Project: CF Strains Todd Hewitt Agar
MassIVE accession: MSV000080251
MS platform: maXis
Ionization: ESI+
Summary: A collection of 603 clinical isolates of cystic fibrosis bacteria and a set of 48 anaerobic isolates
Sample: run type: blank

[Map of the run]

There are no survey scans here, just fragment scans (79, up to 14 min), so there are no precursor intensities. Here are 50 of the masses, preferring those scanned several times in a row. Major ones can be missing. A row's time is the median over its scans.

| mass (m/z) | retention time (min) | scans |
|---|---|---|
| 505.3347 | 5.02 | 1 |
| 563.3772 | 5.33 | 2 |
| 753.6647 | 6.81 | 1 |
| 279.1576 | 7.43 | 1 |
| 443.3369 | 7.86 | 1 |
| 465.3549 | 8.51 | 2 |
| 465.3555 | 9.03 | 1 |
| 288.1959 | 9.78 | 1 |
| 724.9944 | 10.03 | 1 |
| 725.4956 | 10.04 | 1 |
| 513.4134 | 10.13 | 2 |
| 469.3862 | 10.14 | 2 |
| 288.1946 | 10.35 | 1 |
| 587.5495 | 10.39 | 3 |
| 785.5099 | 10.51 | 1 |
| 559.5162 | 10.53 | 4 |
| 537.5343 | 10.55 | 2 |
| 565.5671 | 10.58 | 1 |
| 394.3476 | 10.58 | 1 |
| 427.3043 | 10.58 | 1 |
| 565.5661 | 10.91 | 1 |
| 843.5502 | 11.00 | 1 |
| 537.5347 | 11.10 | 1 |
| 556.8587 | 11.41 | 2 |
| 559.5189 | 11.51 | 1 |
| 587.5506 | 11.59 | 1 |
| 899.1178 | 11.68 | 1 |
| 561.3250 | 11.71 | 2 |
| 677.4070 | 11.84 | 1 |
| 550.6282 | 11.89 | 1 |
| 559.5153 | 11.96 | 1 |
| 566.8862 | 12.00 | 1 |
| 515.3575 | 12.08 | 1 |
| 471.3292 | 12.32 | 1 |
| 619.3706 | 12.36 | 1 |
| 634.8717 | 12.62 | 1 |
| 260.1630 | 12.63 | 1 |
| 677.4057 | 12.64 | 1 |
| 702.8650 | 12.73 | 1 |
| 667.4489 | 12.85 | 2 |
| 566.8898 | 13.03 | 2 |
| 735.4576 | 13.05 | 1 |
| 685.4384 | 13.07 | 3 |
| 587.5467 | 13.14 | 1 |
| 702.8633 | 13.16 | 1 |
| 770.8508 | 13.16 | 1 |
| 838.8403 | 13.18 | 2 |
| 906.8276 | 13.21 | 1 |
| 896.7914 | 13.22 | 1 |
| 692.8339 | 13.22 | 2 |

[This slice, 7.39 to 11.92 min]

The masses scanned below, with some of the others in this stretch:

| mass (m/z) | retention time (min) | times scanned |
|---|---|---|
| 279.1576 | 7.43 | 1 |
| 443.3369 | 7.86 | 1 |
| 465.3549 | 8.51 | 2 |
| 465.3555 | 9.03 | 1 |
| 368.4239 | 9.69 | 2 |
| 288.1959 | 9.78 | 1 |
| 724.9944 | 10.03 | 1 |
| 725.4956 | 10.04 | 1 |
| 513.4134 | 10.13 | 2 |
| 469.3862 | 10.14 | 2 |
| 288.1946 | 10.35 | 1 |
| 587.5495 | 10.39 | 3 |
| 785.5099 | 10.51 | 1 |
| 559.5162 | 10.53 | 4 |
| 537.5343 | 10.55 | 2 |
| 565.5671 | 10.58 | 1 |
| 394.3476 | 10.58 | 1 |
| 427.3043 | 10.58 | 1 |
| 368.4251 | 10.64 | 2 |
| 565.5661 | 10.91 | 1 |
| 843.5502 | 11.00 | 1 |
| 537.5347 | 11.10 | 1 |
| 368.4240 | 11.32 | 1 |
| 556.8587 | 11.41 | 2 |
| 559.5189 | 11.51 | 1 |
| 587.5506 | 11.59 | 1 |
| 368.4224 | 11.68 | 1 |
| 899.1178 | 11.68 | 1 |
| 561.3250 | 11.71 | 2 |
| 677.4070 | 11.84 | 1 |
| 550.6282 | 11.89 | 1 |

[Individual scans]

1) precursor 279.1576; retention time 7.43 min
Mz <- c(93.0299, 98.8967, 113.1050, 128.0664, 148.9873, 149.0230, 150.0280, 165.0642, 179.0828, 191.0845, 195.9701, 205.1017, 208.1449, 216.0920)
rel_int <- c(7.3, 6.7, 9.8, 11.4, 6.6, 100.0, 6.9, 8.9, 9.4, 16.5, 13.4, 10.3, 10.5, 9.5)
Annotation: [M+H]+ of C16H22O4; a weak lead is Dibutyl phthalate, CCCCOC(=O)c1ccccc1C(=O)OCCCC or something close to it.
Structure candidates for C16H22O4 [M+H]+, most likely first:
Dibutyl phthalate, CCCCOC(=O)c1ccccc1C(=O)OCCCC 0.19
not listed 0.81
Peak assignments:
149.0230 C8H5O3+
191.0845 C15H11+

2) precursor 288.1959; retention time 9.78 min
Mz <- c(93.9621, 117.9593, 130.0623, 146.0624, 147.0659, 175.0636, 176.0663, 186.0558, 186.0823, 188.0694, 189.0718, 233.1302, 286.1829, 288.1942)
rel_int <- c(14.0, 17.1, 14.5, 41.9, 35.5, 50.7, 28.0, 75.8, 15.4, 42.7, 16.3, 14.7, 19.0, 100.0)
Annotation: Composition C18H26NO2+; not identified further. This scan alone may not settle the call. Much of the strong signal is not assigned to this ion.

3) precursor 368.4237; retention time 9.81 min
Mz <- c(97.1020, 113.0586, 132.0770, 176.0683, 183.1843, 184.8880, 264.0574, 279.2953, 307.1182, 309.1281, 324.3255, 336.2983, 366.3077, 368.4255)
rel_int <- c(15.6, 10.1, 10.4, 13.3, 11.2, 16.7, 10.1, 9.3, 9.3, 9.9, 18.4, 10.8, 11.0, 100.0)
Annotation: Best ion formula, uncertain: C25H54N+. This scan alone may not settle the call.

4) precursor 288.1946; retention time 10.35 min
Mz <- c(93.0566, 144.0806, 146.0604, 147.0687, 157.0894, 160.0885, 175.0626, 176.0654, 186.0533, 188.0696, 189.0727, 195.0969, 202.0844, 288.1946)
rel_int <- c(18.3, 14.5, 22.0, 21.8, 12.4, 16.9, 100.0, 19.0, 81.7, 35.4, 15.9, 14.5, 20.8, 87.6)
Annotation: Best ion formula, uncertain: C18H26NO2+.
Peak assignments:
144.0806 C10H10N+
146.0604 C9H8NO+
188.0696 C11H10NO2+
202.0844 C12H12NO2+
288.1946 C18H26NO2+ (precursor)

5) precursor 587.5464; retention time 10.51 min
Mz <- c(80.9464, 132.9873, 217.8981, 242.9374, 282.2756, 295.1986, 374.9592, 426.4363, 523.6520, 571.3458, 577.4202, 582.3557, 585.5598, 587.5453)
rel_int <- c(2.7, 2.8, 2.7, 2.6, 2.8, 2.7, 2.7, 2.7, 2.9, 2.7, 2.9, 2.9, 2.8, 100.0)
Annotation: Best ion formula, uncertain: C36H72N2NaO2+. Another ion of the same compound would help confirm this.

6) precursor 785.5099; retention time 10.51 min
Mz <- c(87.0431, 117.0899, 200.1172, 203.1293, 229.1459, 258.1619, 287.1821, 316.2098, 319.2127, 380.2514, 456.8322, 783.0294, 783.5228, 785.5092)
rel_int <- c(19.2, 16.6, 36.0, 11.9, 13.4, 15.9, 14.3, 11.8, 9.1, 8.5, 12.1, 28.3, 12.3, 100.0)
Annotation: No annotation.

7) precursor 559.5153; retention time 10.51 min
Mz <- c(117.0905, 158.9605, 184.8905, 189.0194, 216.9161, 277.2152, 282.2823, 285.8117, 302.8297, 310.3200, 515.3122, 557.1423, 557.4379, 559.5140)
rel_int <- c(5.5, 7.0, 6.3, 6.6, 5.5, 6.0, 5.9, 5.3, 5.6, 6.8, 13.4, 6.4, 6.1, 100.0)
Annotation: Best ion formula, uncertain: C34H68N2NaO2+. Another ion of the same compound would help confirm this.

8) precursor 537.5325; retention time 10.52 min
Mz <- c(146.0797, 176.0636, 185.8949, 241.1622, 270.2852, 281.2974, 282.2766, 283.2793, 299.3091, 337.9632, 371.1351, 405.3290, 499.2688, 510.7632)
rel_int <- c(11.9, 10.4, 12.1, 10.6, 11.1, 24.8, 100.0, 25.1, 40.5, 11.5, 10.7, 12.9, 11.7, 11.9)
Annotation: Best ion formula, uncertain: C34H69N2O2+. This scan alone may not settle the call. Much of the strong signal is not assigned to this ion.

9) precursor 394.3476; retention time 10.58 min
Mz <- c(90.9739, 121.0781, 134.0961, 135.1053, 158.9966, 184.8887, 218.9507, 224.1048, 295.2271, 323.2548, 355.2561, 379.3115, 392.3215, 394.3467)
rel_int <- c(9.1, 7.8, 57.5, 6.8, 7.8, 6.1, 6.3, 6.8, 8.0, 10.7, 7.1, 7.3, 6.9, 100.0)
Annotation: [M+H]+ of C28H43N; a weak lead is DODPA, CC(C)(C)CC(C)(C)c1ccc(Nc2ccc(C(C)(C)CC(C)(C)C)cc2)cc1 or something close to it.

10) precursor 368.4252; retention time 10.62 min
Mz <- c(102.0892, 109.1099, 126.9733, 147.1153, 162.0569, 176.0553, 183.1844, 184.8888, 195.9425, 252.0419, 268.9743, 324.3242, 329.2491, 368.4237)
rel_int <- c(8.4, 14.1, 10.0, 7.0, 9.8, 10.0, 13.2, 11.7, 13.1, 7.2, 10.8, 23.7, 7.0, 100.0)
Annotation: Best ion formula, uncertain: C25H54N+. This scan alone may not settle the call.

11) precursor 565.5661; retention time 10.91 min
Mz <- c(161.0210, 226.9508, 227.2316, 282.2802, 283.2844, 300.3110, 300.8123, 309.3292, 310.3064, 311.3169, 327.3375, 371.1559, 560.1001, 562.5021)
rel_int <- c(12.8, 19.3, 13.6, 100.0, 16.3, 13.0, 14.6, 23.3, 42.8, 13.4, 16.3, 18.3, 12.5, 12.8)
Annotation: Best ion formula, uncertain: C36H73N2O2+. This scan alone may not settle the call. Much of the strong signal is not assigned to this ion.

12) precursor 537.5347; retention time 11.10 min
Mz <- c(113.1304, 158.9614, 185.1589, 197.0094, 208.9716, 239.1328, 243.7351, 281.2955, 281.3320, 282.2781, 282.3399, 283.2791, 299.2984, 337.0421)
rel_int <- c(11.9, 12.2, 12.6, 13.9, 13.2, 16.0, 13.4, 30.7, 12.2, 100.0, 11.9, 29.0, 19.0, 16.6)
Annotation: Best ion formula, uncertain: C34H69N2O2+. Much of the strong signal is not assigned to this ion.

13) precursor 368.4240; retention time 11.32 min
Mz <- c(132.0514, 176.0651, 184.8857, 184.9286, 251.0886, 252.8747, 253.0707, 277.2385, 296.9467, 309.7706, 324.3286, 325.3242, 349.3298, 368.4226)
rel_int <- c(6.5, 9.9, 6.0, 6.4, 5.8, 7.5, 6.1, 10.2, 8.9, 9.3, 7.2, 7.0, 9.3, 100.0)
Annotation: Best ion formula, uncertain: C25H54N+. This scan alone may not settle the call.

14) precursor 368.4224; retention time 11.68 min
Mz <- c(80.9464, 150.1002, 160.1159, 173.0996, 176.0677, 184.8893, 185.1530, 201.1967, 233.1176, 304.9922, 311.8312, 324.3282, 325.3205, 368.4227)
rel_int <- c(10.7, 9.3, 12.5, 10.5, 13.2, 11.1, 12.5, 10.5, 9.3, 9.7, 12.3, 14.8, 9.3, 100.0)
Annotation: Best ion formula, uncertain: C25H54N+. This scan alone may not settle the call.

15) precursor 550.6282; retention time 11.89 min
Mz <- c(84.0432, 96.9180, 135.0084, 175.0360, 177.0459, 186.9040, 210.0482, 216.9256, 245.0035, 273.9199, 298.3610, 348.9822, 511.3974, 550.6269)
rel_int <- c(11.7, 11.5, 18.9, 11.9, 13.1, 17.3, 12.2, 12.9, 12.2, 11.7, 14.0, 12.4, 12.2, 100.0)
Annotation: Best ion formula, uncertain: C38H80N+. Much of the strong signal is not assigned to this ion.

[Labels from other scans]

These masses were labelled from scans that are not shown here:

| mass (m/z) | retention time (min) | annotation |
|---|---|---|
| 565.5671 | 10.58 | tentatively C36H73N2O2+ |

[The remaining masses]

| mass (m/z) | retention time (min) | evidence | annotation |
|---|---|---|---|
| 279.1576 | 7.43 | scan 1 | tentatively Dibutyl phthalate or an isomer, C16H22O4 [M+H]+, usually a lab contaminant |
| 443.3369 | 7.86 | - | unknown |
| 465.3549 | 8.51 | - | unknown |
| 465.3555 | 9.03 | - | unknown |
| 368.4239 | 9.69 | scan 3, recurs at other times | tentatively C25H54N+ (perhaps background, or a peak's tail) |
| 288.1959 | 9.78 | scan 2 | probably C18H26NO2+ (the spectrum may be mixed) |
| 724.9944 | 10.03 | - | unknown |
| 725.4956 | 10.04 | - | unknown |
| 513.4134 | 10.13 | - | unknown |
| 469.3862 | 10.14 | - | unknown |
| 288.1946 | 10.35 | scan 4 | tentatively C18H26NO2+ |
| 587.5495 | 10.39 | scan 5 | tentatively C36H72N2NaO2+ |
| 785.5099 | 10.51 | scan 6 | unknown |
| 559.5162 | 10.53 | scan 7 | tentatively C34H68N2NaO2+ |
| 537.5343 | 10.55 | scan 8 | tentatively C34H69N2O2+ (the spectrum may be mixed) |
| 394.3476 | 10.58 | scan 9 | tentatively DODPA or an isomer, C28H43N [M+H]+, usually a lab contaminant |
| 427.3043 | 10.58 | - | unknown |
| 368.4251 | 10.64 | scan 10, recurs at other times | tentatively C25H54N+ (perhaps background, or a peak's tail) |
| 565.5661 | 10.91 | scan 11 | tentatively C36H73N2O2+ (the spectrum may be mixed) |
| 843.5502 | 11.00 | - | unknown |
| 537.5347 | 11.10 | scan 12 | tentatively C34H69N2O2+ (the spectrum may be mixed) |
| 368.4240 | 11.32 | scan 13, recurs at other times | tentatively C25H54N+ (perhaps background, or a peak's tail) |
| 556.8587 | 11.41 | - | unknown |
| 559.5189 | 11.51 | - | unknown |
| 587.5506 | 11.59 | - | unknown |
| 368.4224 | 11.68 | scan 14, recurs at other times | tentatively C25H54N+ (perhaps background, or a peak's tail) |
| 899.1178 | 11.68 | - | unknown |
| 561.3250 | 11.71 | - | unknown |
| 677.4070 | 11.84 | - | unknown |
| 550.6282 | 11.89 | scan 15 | tentatively C38H80N+ (the spectrum may be mixed) |